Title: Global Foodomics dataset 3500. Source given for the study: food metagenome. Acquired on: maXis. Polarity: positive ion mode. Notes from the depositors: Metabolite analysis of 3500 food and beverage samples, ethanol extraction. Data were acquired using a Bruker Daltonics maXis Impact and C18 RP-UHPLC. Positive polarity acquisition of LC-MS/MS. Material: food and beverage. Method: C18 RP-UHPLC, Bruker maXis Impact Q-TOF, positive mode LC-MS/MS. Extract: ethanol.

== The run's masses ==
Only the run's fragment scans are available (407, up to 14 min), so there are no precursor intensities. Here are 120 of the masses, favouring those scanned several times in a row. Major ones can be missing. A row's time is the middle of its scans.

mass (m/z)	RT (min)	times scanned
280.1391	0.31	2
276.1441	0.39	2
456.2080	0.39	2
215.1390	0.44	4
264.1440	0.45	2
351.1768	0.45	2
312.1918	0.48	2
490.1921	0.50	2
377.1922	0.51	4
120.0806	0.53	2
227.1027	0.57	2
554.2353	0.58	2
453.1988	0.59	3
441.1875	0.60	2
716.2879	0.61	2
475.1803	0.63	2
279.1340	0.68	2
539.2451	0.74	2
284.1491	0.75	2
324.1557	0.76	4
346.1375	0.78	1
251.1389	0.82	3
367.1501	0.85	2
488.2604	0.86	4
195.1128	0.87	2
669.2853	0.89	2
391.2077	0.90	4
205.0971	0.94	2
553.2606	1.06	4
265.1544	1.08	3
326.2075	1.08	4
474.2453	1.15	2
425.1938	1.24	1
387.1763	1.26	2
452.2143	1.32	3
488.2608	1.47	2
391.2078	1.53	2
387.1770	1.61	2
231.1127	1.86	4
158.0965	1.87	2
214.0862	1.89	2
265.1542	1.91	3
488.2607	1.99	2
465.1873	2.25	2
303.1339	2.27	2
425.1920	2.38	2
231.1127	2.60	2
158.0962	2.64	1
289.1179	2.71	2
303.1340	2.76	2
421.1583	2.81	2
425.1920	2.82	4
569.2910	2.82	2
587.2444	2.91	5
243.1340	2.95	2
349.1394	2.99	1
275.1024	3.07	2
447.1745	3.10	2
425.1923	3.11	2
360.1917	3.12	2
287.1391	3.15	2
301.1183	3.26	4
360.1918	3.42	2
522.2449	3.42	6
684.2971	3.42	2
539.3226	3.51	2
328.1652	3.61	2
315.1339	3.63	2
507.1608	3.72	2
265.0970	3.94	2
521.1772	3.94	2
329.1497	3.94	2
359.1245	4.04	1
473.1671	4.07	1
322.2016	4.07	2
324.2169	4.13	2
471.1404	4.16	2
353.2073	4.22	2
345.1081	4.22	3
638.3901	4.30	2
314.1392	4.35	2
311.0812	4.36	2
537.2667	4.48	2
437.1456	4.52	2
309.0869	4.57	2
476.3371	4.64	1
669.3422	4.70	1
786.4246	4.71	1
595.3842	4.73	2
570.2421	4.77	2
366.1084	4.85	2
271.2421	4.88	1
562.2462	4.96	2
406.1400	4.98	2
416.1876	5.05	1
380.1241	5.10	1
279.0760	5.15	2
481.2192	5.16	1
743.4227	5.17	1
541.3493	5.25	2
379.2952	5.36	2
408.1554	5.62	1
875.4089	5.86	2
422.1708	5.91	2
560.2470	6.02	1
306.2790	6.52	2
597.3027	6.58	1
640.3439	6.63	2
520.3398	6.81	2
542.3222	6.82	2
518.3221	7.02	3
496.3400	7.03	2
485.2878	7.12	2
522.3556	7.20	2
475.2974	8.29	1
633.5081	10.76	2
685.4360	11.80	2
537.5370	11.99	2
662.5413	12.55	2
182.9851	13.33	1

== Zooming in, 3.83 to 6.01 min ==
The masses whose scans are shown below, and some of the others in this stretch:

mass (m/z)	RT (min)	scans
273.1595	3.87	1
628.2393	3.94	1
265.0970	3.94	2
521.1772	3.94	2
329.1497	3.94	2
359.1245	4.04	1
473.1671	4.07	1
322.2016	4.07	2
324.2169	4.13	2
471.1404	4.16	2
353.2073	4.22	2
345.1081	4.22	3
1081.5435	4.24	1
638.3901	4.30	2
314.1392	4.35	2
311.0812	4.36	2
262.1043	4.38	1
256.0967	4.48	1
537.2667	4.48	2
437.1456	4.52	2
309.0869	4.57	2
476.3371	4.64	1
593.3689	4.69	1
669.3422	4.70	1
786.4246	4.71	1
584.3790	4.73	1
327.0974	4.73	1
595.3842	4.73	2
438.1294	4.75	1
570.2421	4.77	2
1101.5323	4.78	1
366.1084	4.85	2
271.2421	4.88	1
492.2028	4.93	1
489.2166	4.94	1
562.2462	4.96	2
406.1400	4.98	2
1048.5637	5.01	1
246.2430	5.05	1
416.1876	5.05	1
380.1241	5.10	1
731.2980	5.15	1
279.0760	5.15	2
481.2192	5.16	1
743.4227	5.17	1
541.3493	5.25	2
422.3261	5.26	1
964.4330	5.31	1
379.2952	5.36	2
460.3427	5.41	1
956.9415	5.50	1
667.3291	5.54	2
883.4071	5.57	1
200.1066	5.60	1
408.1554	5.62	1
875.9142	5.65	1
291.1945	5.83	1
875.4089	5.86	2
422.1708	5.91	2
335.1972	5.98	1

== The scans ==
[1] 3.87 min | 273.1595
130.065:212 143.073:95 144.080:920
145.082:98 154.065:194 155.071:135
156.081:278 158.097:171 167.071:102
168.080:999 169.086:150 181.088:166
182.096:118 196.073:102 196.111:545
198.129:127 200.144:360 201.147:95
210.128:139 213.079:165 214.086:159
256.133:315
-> Ion C16H21N2O2+, likely [M+H]+ of C16H20N2O2; structure open. (p = 0.99).
Chance of each structure for C16H20N2O2 [M+H]+: CC(C)CC1NC(C(=O)O)Cc2c1[nH]c1ccccc21 0.25; CCCCC1NC(C(=O)O)Cc2c1[nH]c1ccccc21 0.06; CC(C)=CCc1[nH]c2ccccc2c1CC(N)C(=O)O 0.04; not listed 0.65
Fragment ions: 130.065 = C9H8N+ (C7H13NO2 lost); 144.080 = C10H10N+ (C6H11NO2 lost); 154.065 = C11H8N+ (C5H13NO2 lost); 156.081 = C11H10N+ (C5H11NO2 lost); 158.097 = C11H12N+ (C5H9NO2 lost); 168.080 = C12H10N+ (C4H11NO2 lost); 181.088 = C13H11N+•; 182.096 = C13H12N+ (C3H9NO2 lost); 196.111 = C14H14N+ (C2H7NO2 lost); 200.144 = C14H18N+ (C2H3NO2 lost); 210.128 = C15H16N+ (CH5NO2 lost); 213.079 = C13H11NO2+•; 214.086 = C13H12NO2+ (C3H9N lost); 256.133 = C16H18NO2+ (NH3 lost)

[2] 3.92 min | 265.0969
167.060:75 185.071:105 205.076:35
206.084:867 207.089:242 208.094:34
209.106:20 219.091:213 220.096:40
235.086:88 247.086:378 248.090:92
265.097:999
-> Ion formula C16H13N2O2+; adduct and structure open. (p = 1.00).
Fragment ions: 167.060 = C11H7N2+ (C5H6O2 lost); 185.071 = C11H9N2O+ (C5H4O lost); 206.084 = C14H10N2+•; 219.091 = C15H11N2+ (CH2O2 lost); 235.086 = C15H11N2O+ (CH2O lost); 247.086 = C16H11N2O+ (H2O lost); 265.097 = C16H13N2O2+ (precursor)

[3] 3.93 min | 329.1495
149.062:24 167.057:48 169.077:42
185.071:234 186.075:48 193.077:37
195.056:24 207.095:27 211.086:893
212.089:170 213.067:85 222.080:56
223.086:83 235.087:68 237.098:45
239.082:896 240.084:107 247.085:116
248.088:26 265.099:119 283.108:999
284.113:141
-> Ion C18H21N2O4+, likely [M+H]+ of C18H20N2O4; structure open. (p = 1.00).
Chance of each structure for C18H20N2O4 [M+H]+: CCOC(CC(=O)c1nccc2c1[nH]c1ccccc12)C(O)CO (in silico) 0.12; not listed 0.88
Fragment ions: 169.077 = C11H9N2+ (C7H12O4 lost); 185.071 = C11H9N2O+ (C7H12O3 lost); 211.086 = C13H11N2O+ (C5H10O3 lost); 223.086 = C14H11N2O+ (C4H10O3 lost); 235.087 = C15H11N2O+; 239.082 = C14H11N2O2+ (C4H10O2 lost); 283.108 = C16H15N2O3+ (C2H6O lost)

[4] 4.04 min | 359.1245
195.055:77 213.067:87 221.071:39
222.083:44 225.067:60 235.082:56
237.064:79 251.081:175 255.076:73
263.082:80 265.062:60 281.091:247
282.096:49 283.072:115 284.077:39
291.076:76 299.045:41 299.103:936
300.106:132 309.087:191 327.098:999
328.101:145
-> Ion C18H19N2O6+, likely [M+H]+ of C18H18N2O6; structure open. (p = 0.97).
Fragment ions: 195.055 = C12H7N2O+ (C6H12O5 lost); 251.081 = C15H11N2O2+ (C3H8O4 lost); 255.076 = C14H11N2O3+ (C4H8O3 lost); 263.082 = C16H11N2O2+; 281.091 = C16H13N2O3+ (C2H6O3 lost); 283.072 = C15H11N2O4+ (C3H8O2 lost); 291.076 = C17H11N2O3+; 299.103 = C16H15N2O4+ (C2H4O2 lost); 309.087 = C17H13N2O4+; 327.098 = C17H15N2O5+ (CH4O lost)

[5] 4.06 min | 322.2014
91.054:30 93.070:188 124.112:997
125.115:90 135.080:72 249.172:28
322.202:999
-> Ion C18H28NO4+, likely [M+H]+ of C18H27NO4; structure open. (p = 0.98).
Fragment ions: 93.070 = C7H9+; 124.112 = C8H14N+ (C10H14O4 lost); 135.080 = C9H11O+ (C9H17NO3 lost); 322.202 = C18H28NO4+ (precursor)

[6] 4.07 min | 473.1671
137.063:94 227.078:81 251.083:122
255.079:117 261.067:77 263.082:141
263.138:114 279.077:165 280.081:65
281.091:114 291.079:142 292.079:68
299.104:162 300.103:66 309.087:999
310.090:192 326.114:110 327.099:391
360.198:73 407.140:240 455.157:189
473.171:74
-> Ion C22H25N4O8+, likely [M+H]+ of C22H24N4O8; structure open. (p = 0.93).
Fragment ions: 227.078 = C8H11N4O4+; 255.079 = C17H9N3+•; 263.138 = C14H19N2O3+; 299.104 = C19H13N3O+•; 300.103 = C20H14NO2+; 309.087 = C17H13N2O4+ (C5H12N2O4 lost); 326.114 = C17H16N3O4+ (C5H9NO4 lost); 327.099 = C20H13N3O2+•; 455.157 = C22H23N4O7+ (H2O lost); 473.171 = C22H25N4O8+ (precursor)

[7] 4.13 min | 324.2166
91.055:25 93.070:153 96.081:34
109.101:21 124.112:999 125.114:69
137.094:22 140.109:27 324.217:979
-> Ion C18H30NO4+, likely [M+H]+ of C18H29NO4; structure open. (p = 0.98).
Chance of each structure for C18H29NO4 [M+H]+: CN1C2CCC1CC(OC(=O)C1C(O)C(O)C3CC1C3(C)C)C2 0.24; not listed 0.76
Fragment ions: 93.070 = C7H9+; 124.112 = C8H14N+; 324.217 = C18H30NO4+ (precursor)

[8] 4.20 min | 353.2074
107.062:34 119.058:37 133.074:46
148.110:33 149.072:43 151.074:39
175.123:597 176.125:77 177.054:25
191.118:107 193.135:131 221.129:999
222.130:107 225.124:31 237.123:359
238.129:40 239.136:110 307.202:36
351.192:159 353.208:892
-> Ion C18H29N2O5+, likely [M+H]+ of C18H28N2O5; structure open. (p = 0.72).
Fragment ions: 175.123 = C11H15N2+ (C7H14O5 lost); 191.118 = C11H15N2O+ (C7H14O4 lost); 221.129 = C12H17N2O2+ (C6H12O3 lost); 237.123 = C12H17N2O3+ (C6H12O2 lost); 353.208 = C18H29N2O5+ (precursor)

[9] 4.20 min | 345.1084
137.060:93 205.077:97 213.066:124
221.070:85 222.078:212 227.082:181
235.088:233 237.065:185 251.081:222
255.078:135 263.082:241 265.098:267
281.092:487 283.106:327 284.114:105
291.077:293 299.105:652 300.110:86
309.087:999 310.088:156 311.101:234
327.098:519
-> Ion C17H17N2O6+, likely [M+H]+ of C17H16N2O6; structure open. (p = 0.96).
Fragment ions: 137.060 = C8H9O2+; 213.066 = C12H9N2O2+ (C5H8O4 lost); 221.070 = C14H9N2O+ (C3H8O5 lost); 222.078 = C14H10N2O+•; 227.082 = C13H11N2O2+ (C4H6O4 lost); 237.065 = C14H9N2O2+ (C3H8O4 lost); 251.081 = C15H11N2O2+ (C2H6O4 lost); 263.082 = C16H11N2O2+; 265.098 = C16H13N2O2+ (CH4O4 lost); 281.092 = C16H13N2O3+ (CH2O2 + H2O lost); 309.087 = C17H13N2O4+ (2 H2O lost); 327.098 = C17H15N2O5+ (H2O lost)

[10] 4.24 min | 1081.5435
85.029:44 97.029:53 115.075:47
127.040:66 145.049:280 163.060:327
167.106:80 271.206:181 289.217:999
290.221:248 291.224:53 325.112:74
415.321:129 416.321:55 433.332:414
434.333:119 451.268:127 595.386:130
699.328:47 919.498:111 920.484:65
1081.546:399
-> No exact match. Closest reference: Tomatoside A, CC(CCC1(O)OC2CC3C4CCC5CC(OC6OC(CO)C(OC7OC(CO)C(O)C(O)C7OC7OC(CO)C(O)C(O)C7O)C(O)C6O)CCC5(C)C4CCC3(C)C2C1C)COC1OC(CO)C(O)C(O)C1O ([M+H-H2O]+ 1065.5476), shifted by +15.9949 (+O). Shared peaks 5, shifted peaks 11. That gives C51H85O24+. The formula is firmer than the structure.
Fragment ions: 115.075 = C6H11O2+; 145.049 = C6H9O4+; 163.060 = C6H11O5+; 167.106 = C10H15O2+; 271.206 = C19H27O+; 289.217 = C19H29O2+; 325.112 = C12H21O10+; 433.332 = C27H45O4+; 451.268 = C25H39O7+; 1081.546 = C51H85O24+ (precursor)

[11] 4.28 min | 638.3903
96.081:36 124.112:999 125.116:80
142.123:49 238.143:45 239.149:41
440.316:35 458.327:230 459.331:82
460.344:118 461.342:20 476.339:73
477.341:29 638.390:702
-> The ion is best explained as C34H56NO10+.
Fragment ions: 124.112 = C8H14N+; 142.123 = C8H16NO+; 238.143 = C13H20NO3+; 239.149 = C10H23O6+; 458.327 = C28H44NO4+ (C6H12O6 lost); 460.344 = C28H46NO4+ (C6H10O6 lost); 638.390 = C34H56NO10+ (precursor)

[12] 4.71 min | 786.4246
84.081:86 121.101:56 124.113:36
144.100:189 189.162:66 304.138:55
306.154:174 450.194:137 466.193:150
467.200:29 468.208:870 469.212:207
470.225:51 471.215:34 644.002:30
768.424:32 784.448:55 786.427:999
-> By mass alone: 121.101 C9H13+, 84.081 C5H10N+. No formula scored well. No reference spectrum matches.

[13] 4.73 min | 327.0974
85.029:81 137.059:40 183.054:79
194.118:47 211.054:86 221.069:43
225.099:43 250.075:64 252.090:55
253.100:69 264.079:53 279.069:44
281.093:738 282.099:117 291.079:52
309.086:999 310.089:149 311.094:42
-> Tentative composition C17H15N2O5+. This scan alone may not settle the call.

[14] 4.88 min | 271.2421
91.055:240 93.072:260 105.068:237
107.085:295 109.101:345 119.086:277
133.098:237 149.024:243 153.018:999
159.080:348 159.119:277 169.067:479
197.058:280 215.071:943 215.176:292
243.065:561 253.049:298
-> By mass alone: 119.086 C9H11+, 109.101 C8H13+, 107.085 C8H11+, 91.055 C7H7+. No formula scored well. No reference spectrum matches.

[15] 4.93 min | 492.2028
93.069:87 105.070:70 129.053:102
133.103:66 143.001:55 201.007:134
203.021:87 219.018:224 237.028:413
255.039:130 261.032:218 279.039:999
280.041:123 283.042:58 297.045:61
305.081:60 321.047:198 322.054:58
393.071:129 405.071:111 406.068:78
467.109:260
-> Tentative composition C28H30NO7+. This scan alone may not settle the call.

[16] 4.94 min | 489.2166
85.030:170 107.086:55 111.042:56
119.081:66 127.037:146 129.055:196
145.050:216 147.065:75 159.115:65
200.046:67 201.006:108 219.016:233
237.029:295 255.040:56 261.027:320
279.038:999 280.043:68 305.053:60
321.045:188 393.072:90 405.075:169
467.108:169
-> By mass alone: 129.055 C6H9O3+, 119.081 C4H11N2O2+. No formula scored well. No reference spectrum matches.

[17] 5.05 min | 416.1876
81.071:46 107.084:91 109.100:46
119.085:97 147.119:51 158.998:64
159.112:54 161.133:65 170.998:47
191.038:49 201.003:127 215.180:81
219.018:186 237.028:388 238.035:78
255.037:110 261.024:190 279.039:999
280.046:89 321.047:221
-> By mass alone: 161.133 C12H17+, 119.085 C9H11+. No formula scored well. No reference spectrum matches.

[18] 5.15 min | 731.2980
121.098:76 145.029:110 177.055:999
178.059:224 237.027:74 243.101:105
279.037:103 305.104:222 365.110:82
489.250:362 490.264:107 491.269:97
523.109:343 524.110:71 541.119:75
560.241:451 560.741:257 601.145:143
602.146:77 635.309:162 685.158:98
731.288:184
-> No formula scored well. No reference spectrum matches.

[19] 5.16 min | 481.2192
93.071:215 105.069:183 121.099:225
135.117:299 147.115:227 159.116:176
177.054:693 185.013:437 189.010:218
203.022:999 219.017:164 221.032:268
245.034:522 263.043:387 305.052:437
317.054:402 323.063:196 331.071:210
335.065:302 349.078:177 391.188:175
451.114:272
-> By mass alone: 159.116 C12H15+, 135.117 C10H15+. No formula scored well. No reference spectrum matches.

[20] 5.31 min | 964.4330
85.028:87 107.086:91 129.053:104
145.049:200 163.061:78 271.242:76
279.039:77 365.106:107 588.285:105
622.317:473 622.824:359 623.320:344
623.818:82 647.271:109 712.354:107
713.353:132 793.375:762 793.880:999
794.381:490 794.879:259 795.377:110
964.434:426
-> By mass alone: 145.049 C6H9O4+, 107.086 C8H11+, 85.028 C4H5O2+. No formula scored well. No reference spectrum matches.

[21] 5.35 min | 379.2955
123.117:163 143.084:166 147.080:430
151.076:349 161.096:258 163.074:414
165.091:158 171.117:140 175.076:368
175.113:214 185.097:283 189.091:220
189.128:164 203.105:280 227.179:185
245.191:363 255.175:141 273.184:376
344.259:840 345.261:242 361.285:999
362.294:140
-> Tentative composition C22H39N2O3+. (p = 0.54).
Fragment ions: 123.117 = C9H15+; 147.080 = C10H11O+; 151.076 = C9H11O2+; 161.096 = C11H13O+; 165.091 = C10H13O2+; 171.117 = C13H15+; 175.076 = C11H11O2+; 189.091 = C12H13O2+; 189.128 = C13H17O+ (C9H22N2O2 lost); 344.259 = C22H34NO2+ (H2O + NH3 lost); 361.285 = C22H37N2O2+ (H2O lost); 362.294 = C22H38N2O2+•

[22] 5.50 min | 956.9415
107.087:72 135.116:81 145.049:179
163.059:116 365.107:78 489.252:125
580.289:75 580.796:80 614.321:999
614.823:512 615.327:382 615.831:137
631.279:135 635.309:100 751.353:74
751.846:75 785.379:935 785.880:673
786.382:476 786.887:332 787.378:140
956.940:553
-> By mass alone: 135.116 C10H15+. No formula scored well. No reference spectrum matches.

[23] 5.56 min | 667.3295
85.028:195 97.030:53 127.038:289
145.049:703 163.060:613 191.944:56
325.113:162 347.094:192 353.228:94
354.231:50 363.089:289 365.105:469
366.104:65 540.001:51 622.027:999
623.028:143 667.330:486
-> Ion C32H52NaO13+, likely [M+Na]+ of C32H52O13; structure open. This scan alone may not settle the call. (p = 0.87).
Fragment ions: 85.028 = C4H5O2+; 145.049 = C6H9O4+; 163.060 = C6H11O5+; 325.113 = C12H21O10+; 347.094 = C12H20NaO10+; 363.089 = C12H20NaO11+; 365.105 = C12H22NaO11+; 667.330 = C32H52NaO13+ (precursor)

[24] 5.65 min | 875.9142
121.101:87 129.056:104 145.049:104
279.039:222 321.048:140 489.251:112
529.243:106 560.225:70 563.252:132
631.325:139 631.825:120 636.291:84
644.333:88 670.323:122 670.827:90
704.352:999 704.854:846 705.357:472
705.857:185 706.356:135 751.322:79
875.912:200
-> By mass alone: 145.049 C6H9O4+, 121.101 C9H13+. No formula scored well. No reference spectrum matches.

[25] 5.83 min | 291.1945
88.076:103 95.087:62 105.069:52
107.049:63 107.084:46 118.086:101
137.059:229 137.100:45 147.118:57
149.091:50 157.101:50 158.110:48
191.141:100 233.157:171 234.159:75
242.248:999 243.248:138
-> Tentative composition C18H27O3+. This scan alone may not settle the call. Some main peaks are unassigned, so the spectrum may be mixed.

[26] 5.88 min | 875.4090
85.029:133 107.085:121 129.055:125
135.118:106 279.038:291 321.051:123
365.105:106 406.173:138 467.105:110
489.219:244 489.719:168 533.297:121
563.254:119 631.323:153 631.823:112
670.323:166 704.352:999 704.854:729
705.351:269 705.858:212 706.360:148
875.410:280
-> By mass alone: 129.055 C6H9O3+, 107.085 C8H11+. No formula scored well. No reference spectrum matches.

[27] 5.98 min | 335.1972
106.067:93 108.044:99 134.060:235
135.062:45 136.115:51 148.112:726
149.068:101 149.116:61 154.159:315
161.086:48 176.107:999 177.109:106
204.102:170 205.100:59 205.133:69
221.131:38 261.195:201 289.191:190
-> Ion C18H27N2O4+, likely [M+H]+ of C18H26N2O4; structure open. (p = 0.84).
Fragment ions: 108.044 = C6H6NO+; 134.060 = C8H8NO+; 148.112 = C10H14N+ (C8H13NO4 lost); 154.159 = C10H20N+ (C8H7NO4 lost); 176.107 = C11H14NO+ (C7H13NO3 lost); 204.102 = C12H14NO2+ (C6H13NO2 lost); 205.100 = C16H13+; 205.133 = C12H17N2O+ (C6H10O3 lost); 261.195 = C16H25N2O+ (C2H2O3 lost); 289.191 = C17H25N2O2+ (CH2O2 lost)

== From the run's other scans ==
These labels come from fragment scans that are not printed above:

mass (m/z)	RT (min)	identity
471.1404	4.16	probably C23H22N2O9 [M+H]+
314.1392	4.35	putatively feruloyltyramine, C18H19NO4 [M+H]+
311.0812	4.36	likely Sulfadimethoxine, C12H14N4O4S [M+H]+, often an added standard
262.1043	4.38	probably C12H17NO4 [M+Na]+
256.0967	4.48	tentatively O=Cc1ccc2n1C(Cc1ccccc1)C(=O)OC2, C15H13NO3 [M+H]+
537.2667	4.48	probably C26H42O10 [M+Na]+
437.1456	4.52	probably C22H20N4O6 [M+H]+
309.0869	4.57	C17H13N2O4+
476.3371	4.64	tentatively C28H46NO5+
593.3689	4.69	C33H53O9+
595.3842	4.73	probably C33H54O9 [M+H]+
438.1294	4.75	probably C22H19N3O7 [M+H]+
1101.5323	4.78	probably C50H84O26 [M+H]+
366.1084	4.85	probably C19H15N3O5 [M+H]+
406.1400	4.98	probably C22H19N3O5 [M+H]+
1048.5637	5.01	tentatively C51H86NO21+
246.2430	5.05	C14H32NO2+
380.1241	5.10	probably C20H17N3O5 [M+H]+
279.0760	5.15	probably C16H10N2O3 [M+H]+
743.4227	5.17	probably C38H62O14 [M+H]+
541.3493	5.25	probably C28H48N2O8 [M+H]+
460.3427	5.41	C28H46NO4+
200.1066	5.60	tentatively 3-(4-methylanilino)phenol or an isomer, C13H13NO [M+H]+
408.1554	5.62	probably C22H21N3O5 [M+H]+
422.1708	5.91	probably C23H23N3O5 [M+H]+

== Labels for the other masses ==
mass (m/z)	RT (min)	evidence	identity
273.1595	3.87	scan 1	probably C16H20N2O2 [M+H]+
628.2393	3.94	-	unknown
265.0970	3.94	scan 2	C16H13N2O2+
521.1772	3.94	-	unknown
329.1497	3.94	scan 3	probably C18H20N2O4 [M+H]+
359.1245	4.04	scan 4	probably C18H18N2O6 [M+H]+
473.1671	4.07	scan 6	probably C22H24N4O8 [M+H]+
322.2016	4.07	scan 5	probably C18H27NO4 [M+H]+
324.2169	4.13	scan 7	probably C18H29NO4 [M+H]+
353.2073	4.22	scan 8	probably C18H28N2O5 [M+H]+
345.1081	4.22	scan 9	probably C17H16N2O6 [M+H]+
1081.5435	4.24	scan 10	C51H85O24+
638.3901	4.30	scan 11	C34H56NO10+
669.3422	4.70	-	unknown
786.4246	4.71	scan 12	unknown
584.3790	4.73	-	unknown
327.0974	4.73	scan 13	tentatively C17H15N2O5+
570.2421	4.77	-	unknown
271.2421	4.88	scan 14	unknown
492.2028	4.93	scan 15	tentatively C28H30NO7+
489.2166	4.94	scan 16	unknown
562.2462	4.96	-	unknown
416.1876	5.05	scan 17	unknown
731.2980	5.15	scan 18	unknown
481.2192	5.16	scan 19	unknown
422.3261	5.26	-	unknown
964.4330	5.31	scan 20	unknown
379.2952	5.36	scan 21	tentatively C22H39N2O3+
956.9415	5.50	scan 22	unknown
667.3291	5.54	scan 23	probably C32H52O13 [M+Na]+
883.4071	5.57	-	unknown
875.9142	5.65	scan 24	unknown
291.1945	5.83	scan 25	tentatively C18H27O3+ (the spectrum may be mixed)
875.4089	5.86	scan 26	unknown
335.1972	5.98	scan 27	probably C18H26N2O4 [M+H]+